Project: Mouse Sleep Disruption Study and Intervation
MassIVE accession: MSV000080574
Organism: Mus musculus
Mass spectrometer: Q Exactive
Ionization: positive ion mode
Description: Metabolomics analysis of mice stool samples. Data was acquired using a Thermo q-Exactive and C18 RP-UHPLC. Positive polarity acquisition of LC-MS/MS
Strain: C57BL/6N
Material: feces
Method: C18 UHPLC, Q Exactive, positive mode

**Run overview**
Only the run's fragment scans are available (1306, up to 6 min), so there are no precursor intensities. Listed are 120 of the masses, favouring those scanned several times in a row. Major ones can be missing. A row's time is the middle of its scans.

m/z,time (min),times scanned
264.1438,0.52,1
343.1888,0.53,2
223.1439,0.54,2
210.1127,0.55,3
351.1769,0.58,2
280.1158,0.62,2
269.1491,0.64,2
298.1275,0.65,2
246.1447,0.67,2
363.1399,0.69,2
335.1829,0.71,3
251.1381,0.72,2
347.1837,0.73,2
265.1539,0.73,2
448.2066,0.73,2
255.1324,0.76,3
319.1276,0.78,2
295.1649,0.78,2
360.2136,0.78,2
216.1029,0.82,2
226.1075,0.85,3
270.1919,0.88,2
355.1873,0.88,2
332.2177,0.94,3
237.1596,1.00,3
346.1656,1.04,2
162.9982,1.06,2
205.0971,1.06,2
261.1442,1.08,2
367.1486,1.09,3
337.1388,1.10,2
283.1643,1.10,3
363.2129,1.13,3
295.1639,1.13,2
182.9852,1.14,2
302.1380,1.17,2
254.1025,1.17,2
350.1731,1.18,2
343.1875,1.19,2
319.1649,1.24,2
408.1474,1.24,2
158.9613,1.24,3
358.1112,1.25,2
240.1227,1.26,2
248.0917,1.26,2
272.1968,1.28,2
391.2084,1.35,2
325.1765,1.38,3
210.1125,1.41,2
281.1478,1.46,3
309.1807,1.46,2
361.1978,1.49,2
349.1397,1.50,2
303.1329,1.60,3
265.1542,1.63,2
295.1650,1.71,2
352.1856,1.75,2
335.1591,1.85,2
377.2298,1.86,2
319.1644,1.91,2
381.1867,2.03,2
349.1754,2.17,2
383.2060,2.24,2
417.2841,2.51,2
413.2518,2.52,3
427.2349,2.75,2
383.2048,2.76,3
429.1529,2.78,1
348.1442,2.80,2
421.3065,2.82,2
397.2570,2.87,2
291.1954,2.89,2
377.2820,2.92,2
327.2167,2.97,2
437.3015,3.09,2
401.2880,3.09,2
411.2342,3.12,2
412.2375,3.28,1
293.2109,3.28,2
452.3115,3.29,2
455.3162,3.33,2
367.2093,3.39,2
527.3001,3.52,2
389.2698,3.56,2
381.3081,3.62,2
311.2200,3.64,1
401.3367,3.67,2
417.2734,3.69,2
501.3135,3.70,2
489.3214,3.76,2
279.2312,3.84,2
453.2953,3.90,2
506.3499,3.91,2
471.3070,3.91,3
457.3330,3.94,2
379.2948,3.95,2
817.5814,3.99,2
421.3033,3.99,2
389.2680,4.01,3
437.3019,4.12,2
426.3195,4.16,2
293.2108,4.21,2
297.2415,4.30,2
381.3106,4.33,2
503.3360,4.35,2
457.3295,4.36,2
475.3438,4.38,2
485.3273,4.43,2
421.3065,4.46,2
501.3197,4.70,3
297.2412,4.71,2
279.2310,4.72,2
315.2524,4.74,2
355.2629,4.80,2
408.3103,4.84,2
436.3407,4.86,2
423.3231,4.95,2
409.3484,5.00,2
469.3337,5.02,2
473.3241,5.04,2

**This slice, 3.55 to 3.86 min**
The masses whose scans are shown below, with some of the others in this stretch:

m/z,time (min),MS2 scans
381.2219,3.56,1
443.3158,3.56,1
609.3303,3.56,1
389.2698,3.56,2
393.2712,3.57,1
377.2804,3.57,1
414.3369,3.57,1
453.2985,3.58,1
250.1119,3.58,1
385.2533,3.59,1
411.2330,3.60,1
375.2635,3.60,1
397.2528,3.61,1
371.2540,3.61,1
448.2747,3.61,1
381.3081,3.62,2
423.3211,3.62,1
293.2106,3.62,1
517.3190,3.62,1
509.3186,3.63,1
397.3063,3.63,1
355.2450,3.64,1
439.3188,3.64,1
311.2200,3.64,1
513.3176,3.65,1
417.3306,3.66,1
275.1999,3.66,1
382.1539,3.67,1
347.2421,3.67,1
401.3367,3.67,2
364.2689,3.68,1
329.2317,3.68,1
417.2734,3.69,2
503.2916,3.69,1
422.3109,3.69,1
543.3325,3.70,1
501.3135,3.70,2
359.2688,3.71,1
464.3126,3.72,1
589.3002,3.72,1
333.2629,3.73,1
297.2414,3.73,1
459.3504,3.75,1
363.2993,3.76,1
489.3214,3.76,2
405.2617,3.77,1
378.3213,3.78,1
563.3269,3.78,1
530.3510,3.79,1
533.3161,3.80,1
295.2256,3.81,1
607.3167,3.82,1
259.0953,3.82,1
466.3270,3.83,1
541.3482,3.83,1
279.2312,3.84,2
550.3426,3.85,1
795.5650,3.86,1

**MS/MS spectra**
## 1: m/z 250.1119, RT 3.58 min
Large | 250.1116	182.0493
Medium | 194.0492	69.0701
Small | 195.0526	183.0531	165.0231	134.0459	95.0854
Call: Tentatively N-(3-methylbut-2-enyl)-2-methylsulfanyl-7H-purin-6-amine, CSc1nc(NCC=C(C)C)c2[nH]cnc2n1 (C11H15N5S, [M+H]+). Estimated probability 0.62.
Candidates for C11H15N5S [M+H]+, with the chance of each:
  N-(3-methylbut-2-enyl)-2-methylsulfanyl-7H-purin-6-amine, CSc1nc(NCC=C(C)C)c2[nH]cnc2n1 0.62
  not listed 0.38
Peaks:
  250.1116 C11H16N5S+ precursor
  194.0492 C7H8N5S+ (loss of C4H8)
  182.0493 C6H8N5S+ (loss of C5H8)
  69.0701 C5H9+

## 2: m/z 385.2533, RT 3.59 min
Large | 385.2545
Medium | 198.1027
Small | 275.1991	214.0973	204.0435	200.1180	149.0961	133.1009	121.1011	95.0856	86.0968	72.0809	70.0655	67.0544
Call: Low-mass fragments fit 133.1009 C10H13+, 121.1011 C9H13+, 95.0856 C7H11+, 86.0968 C5H12N+, 72.0809 C4H10N+, 70.0655 C4H8N+, 67.0544 C5H7+. Commonly read as 86.0968 (leucine or isoleucine immonium), 70.0655 (proline immonium), though other structures fit.

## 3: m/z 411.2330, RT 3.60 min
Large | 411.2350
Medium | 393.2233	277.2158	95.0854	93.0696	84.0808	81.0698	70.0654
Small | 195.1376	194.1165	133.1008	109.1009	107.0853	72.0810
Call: Mass differences fit H2O to 393.2233. Low-mass fragments fit 133.1008 C10H13+, 109.1009 C8H13+, 107.0853 C8H11+, 95.0854 C7H11+, 93.0696 C7H9+, 84.0808 C5H10N+, 81.0698 C6H9+, 72.0810 C4H10N+, 70.0654 C4H8N+. Commonly read as 84.0808 (lysine or pipecolate immonium), 70.0654 (proline immonium), though other structures fit.

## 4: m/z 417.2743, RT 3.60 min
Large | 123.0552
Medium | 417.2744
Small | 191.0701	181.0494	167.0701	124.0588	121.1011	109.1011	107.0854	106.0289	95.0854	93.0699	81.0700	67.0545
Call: Tentative formulas, best first: C24H37N2O4+, score 0.41. Low-mass fragments fit 95.0854 C7H11+, 81.0700 C6H9+.

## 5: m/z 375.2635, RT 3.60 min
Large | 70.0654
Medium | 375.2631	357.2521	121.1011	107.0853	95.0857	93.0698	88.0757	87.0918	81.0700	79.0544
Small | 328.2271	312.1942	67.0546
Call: Composition C22H35N2O3+; not identified further. Estimated probability 0.99.
Peaks:
  375.2631 C22H35N2O3+ precursor
  357.2521 C22H33N2O2+ (loss of H2O)
  328.2271 C21H30NO2+ (loss of CH5NO)
  312.1942 C20H26NO2+
  121.1011 C9H13+
  107.0853 C8H11+
  95.0857 C7H11+
  93.0698 C7H9+
  88.0757 C4H10NO+
  87.0918 C4H11N2+
  81.0700 C6H9+
  79.0544 C6H7+
  70.0654 C4H8N+
  67.0546 C5H7+

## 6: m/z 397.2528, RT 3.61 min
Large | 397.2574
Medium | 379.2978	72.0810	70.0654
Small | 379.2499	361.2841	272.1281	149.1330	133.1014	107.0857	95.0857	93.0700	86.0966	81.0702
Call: Low-mass fragments fit 149.1330 C11H17+, 133.1014 C10H13+, 107.0857 C8H11+, 95.0857 C7H11+, 93.0700 C7H9+, 86.0966 C5H12N+, 81.0702 C6H9+, 72.0810 C4H10N+, 70.0654 C4H8N+. Commonly read as 86.0966 (leucine or isoleucine immonium), 70.0654 (proline immonium), though other structures fit.

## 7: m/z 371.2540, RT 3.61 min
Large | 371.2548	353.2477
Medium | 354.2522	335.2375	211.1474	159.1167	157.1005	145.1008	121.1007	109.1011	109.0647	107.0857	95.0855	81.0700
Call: Low-mass fragments fit 159.1167 C12H15+, 157.1005 C12H13+, 145.1008 C11H13+, 121.1007 C9H13+, 109.1011 C8H13+, 107.0857 C8H11+, 95.0855 C7H11+, 81.0700 C6H9+.

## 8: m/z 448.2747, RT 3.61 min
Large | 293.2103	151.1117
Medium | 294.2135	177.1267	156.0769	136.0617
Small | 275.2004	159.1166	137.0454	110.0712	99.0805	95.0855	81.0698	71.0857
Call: Low-mass fragments fit 159.1166 C12H15+, 95.0855 C7H11+, 81.0698 C6H9+, 71.0857 C5H11+.

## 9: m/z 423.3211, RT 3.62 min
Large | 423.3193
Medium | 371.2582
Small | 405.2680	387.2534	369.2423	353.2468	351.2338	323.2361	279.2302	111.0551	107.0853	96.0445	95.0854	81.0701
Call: Tentative composition C24H43N2O4+. Another ion of the same compound would help confirm this.

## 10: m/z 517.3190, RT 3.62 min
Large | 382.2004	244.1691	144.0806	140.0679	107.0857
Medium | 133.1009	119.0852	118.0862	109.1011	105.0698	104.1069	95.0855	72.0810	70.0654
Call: Low-mass fragments fit 144.0806 C10H10N+, 133.1009 C10H13+, 119.0852 C9H11+, 118.0862 C5H12NO2+, 109.1011 C8H13+, 107.0857 C8H11+, 105.0698 C8H9+, 104.1069 C5H14NO+, 95.0855 C7H11+, 72.0810 C4H10N+, 70.0654 C4H8N+. Commonly read as 104.1069 (choline), 70.0654 (proline immonium), though other structures fit.

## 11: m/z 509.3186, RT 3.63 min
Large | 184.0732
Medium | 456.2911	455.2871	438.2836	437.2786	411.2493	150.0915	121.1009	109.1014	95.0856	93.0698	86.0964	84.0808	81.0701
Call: Mass differences fit 3 H2O to 455.2871. Low-mass fragments fit 121.1009 C9H13+, 109.1014 C8H13+, 95.0856 C7H11+, 93.0698 C7H9+, 86.0964 C5H12N+, 84.0808 C5H10N+, 81.0701 C6H9+.

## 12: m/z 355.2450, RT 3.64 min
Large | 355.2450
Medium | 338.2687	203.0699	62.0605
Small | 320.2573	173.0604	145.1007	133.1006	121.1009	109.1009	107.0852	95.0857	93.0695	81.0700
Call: Low-mass fragments fit 145.1007 C11H13+, 133.1006 C10H13+, 121.1009 C9H13+, 109.1009 C8H13+, 107.0852 C8H11+, 95.0857 C7H11+, 93.0695 C7H9+, 81.0700 C6H9+, 62.0605 C2H8NO+.

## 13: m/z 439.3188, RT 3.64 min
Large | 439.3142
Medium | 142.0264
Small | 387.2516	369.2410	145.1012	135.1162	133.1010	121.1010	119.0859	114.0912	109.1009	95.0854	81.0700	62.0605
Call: Low-mass fragments fit 145.1012 C11H13+, 135.1162 C10H15+, 133.1010 C10H13+, 121.1010 C9H13+, 119.0859 C9H11+, 109.1009 C8H13+, 95.0854 C7H11+, 81.0700 C6H9+, 62.0605 C2H8NO+.

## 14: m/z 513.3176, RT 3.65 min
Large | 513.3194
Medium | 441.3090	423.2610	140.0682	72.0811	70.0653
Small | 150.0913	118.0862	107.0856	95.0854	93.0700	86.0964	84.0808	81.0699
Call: Low-mass fragments fit 118.0862 C5H12NO2+, 107.0856 C8H11+, 95.0854 C7H11+, 93.0700 C7H9+, 86.0964 C5H12N+, 84.0808 C5H10N+, 81.0699 C6H9+, 72.0811 C4H10N+, 70.0653 C4H8N+. Commonly read as 86.0964 (leucine or isoleucine immonium), 84.0808 (lysine or pipecolate immonium), 70.0653 (proline immonium), though other structures fit.

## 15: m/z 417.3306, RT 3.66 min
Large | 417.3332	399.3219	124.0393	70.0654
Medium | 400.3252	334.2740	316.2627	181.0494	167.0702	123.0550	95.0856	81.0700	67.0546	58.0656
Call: Mass differences fit H2O to 399.3219. Low-mass fragments fit 95.0856 C7H11+, 81.0700 C6H9+, 70.0654 C4H8N+, 67.0546 C5H7+, 58.0656 C3H8N+. Commonly read as 70.0654 (proline immonium), though other structures fit.

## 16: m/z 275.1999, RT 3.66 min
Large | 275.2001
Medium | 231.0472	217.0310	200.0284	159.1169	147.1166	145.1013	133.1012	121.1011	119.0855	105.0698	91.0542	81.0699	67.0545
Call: Low-mass fragments fit 159.1169 C12H15+, 147.1166 C11H15+, 145.1013 C11H13+, 133.1012 C10H13+, 121.1011 C9H13+, 119.0855 C9H11+, 105.0698 C8H9+, 91.0542 C7H7+, 81.0699 C6H9+, 67.0545 C5H7+. Commonly read as 91.0542 (benzyl or tropylium), though other structures fit.

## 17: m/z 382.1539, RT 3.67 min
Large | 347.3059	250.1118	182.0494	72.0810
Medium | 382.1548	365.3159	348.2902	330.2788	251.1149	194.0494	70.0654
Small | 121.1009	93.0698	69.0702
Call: Likely CSc1nc(NCC=C(C)C)c2ncn(C3OC(CO)C(O)C3O)c2n1 (C16H23N5O4S, [M+H]+). Estimated probability 0.74. Likely class: Purine nucleosides.
Candidates for C16H23N5O4S [M+H]+, with the chance of each:
  CSc1nc(NCC=C(C)C)c2ncn(C3OC(CO)C(O)C3O)c2n1 0.74
  not listed 0.26
Peaks:
  382.1548 C16H24N5O4S+ precursor
  250.1118 C11H16N5S+ (piece *n1cnc2c(NCC=C(C)C)nc(SC)nc21)
  194.0494 C7H8N5S+
  182.0494 C6H8N5S+
  121.1009 C9H13+
  93.0698 C7H9+
  72.0810 C4H10N+
  70.0654 C4H8N+
  69.0702 C5H9+ (piece *CC=C(C)C)

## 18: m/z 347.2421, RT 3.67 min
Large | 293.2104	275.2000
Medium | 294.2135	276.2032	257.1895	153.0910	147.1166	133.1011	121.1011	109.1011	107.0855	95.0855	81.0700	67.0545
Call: Ion C18H35O6+, likely [M+H]+ of C18H34O6; structure open. Estimated probability 1.00. Likely class: Fatty Acyls.
Peaks:
  293.2104 C18H29O3+ (loss of 3 H2O)
  275.2000 C18H27O2+
  257.1895 C18H25O+
  153.0910 C9H13O2+
  147.1166 C11H15+
  133.1011 C10H13+
  121.1011 C9H13+
  109.1011 C8H13+
  107.0855 C8H11+
  95.0855 C7H11+
  81.0700 C6H9+
  67.0545 C5H7+

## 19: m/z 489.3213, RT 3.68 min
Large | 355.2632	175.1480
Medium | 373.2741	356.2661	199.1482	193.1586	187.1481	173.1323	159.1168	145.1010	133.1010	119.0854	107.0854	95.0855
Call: Composition C29H45O6+; not identified further. Estimated probability 0.96.
Candidates for C29H44O6 [M+H]+, with the chance of each:
  CC1(C)CCC2(C(=O)O)CCC3=C(CCC4C3(C)CCC3C4(C)CC(O)C(O)C3(C)C(=O)O)C2C1 0.21
  not listed 0.79
Peaks:
  373.2741 C24H37O3+
  355.2632 C24H35O2+
  199.1482 C15H19+
  193.1586 C13H21O+
  187.1481 C14H19+
  175.1480 C13H19+
  173.1323 C13H17+
  159.1168 C12H15+
  145.1010 C11H13+
  133.1010 C10H13+
  119.0854 C9H11+
  107.0854 C8H11+
  95.0855 C7H11+

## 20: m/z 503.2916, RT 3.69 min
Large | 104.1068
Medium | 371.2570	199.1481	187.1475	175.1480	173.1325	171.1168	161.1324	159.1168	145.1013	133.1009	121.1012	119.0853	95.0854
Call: Low-mass fragments fit 173.1325 C13H17+, 171.1168 C13H15+, 161.1324 C12H17+, 159.1168 C12H15+, 145.1013 C11H13+, 133.1009 C10H13+, 121.1012 C9H13+, 119.0853 C9H11+, 104.1068 C5H14NO+, 95.0854 C7H11+. Commonly read as 104.1068 (choline), though other structures fit.

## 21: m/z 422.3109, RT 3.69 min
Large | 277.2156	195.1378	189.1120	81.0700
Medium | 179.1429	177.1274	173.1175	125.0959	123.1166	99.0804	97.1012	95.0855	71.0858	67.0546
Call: Likely the lipid MG 18:1;O3 (C21H40O7, [M+NH4]+). Estimated probability 0.84.
Peaks:
  277.2156 C18H29O2+
  195.1378 C12H19O2+
  189.1120 C9H17O4+
  179.1429 C12H19O+
  177.1274 C12H17O+
  173.1175 C9H17O3+
  125.0959 C8H13O+
  123.1166 C9H15+
  99.0804 C6H11O+
  97.1012 C7H13+
  95.0855 C7H11+
  81.0700 C6H9+
  71.0858 C5H11+
  67.0546 C5H7+

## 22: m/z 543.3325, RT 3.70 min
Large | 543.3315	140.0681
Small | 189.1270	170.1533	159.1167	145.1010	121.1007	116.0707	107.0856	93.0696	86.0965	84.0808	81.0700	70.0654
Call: Low-mass fragments fit 121.1007 C9H13+, 84.0808 C5H10N+, 70.0654 C4H8N+.

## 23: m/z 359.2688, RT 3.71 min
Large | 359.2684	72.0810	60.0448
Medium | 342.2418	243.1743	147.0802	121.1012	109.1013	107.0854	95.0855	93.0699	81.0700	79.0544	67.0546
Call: Tentative composition C22H35N2O2+. Estimated probability 0.54.
Peaks:
  359.2684 C22H35N2O2+ precursor
  342.2418 C22H32NO2+ (loss of NH3)
  243.1743 C17H23O+
  147.0802 C10H11O+
  121.1012 C9H13+
  109.1013 C8H13+
  107.0854 C8H11+
  95.0855 C7H11+
  93.0699 C7H9+
  81.0700 C6H9+
  79.0544 C6H7+
  72.0810 C4H10N+
  67.0546 C5H7+
  60.0448 C2H6NO+

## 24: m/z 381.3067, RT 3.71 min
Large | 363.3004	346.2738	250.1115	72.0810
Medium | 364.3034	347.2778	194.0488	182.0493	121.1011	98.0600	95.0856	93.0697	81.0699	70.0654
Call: Low-mass fragments fit 121.1011 C9H13+, 95.0856 C7H11+, 93.0697 C7H9+, 81.0699 C6H9+, 72.0810 C4H10N+, 70.0654 C4H8N+. Commonly read as 70.0654 (proline immonium), though other structures fit.

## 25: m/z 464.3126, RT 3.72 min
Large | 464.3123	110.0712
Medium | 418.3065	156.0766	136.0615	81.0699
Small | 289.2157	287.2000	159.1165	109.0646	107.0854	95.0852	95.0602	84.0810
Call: Composition C25H42N3O5+; not identified further. Estimated probability 0.92. Likely class: Carboxylic acids and derivatives. A better scan would help confirm this.
Peaks:
  464.3123 C25H42N3O5+ precursor
  418.3065 C24H40N3O3+ (loss of CH2O2)
  289.2157 C19H29O2+
  287.2000 C19H27O2+
  159.1165 C12H15+
  156.0766 C6H10N3O2+
  110.0712 C5H8N3+
  109.0646 C7H9O+
  107.0854 C8H11+
  95.0852 C7H11+
  95.0602 C5H7N2+
  84.0810 C5H10N+
  81.0699 C6H9+

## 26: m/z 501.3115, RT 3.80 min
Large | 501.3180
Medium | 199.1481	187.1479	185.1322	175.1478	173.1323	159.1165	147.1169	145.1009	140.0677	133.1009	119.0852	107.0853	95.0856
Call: Low-mass fragments fit 173.1323 C13H17+, 159.1165 C12H15+, 147.1169 C11H15+, 145.1009 C11H13+, 133.1009 C10H13+, 119.0852 C9H11+, 107.0853 C8H11+, 95.0856 C7H11+.

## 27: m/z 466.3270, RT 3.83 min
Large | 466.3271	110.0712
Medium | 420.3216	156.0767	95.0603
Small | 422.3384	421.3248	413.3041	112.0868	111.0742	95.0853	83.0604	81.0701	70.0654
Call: Composition C25H44N3O5+; not identified further. Estimated probability 0.99.
Peaks:
  466.3271 C25H44N3O5+ precursor
  420.3216 C24H42N3O3+ (loss of CH2O2)
  156.0767 C6H10N3O2+
  112.0868 C5H10N3+
  110.0712 C5H8N3+
  95.0603 C5H7N2+
  83.0604 C4H7N2+

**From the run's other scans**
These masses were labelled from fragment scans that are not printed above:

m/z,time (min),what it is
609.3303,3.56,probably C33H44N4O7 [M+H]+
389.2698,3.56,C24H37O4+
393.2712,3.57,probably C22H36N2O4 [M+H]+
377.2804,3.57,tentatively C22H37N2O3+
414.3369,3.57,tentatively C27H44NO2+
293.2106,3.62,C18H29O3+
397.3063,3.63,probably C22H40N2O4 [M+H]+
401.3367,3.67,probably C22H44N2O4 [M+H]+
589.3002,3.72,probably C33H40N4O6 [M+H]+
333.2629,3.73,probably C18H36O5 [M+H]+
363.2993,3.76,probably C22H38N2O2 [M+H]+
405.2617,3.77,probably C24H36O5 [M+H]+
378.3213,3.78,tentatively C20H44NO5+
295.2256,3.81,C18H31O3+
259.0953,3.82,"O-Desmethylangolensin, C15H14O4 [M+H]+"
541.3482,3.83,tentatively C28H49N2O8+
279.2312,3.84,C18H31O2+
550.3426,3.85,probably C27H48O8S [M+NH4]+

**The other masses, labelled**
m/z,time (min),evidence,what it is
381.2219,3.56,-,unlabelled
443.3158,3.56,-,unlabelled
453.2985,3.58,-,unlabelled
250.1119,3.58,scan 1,"tentatively N-(3-methylbut-2-enyl)-2-methylsulfanyl-7H-purin-6-amine, C11H15N5S [M+H]+"
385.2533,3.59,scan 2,unlabelled
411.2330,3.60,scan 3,unlabelled
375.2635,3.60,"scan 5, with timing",probably [M+H-H2O]+ of the molecule that gives 393.2712 (C22H36N2O4)
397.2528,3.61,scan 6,unlabelled
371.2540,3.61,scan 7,unlabelled
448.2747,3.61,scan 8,unlabelled
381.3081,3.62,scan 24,unlabelled
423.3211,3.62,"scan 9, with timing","tentatively C24H43N2O4+, though it may just be [M+Na]+ of the molecule that gives 401.3367 (C22H44N2O4)"
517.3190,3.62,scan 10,unlabelled
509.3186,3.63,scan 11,unlabelled
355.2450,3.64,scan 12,unlabelled
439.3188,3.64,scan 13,unlabelled
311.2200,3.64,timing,probably [M+H-2H2O]+ of the molecule that gives 347.2421 (C18H34O6)
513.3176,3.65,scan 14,unlabelled
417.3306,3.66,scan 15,unlabelled
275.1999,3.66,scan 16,unlabelled
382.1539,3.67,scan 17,"likely CSc1nc(NCC=C(C)C)c2ncn(C3OC(CO)C(O)C3O)c2n1, C16H23N5O4S [M+H]+"
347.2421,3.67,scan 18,probably C18H34O6 [M+H]+
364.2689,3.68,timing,probably [M+NH4]+ of the molecule that gives 347.2421 (C18H34O6)
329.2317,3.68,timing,probably [M+H-H2O]+ of the molecule that gives 347.2421 (C18H34O6)
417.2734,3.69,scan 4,unlabelled
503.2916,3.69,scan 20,unlabelled
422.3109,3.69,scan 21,"likely MG 18:1;O3, C21H40O7 [M+NH4]+"
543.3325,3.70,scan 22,unlabelled
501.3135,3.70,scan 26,unlabelled
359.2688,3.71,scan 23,tentatively C22H35N2O2+
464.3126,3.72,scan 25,probably C25H42N3O5+
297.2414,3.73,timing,probably [M+H-2H2O]+ of the molecule that gives 333.2629 (C18H36O5)
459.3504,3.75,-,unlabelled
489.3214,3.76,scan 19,C29H45O6+
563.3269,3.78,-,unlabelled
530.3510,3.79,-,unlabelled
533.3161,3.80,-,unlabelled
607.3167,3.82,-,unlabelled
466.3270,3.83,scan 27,C25H44N3O5+
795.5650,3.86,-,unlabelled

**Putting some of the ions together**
- At 3.57 min, 2 masses probably come from one molecule, C22H36N2O4: 393.2712 [M+H]+ and 375.2635 [M+H-H2O]+.
- At 3.67 min, 4 masses probably come from one molecule, C18H34O6: 347.2421 [M+H]+, 364.2689 [M+NH4]+, 329.2317 [M+H-H2O]+ and 311.2200 [M+H-2H2O]+.
- At 3.73 min, 2 masses probably come from one molecule, C18H36O5: 333.2629 [M+H]+ and 297.2414 [M+H-2H2O]+.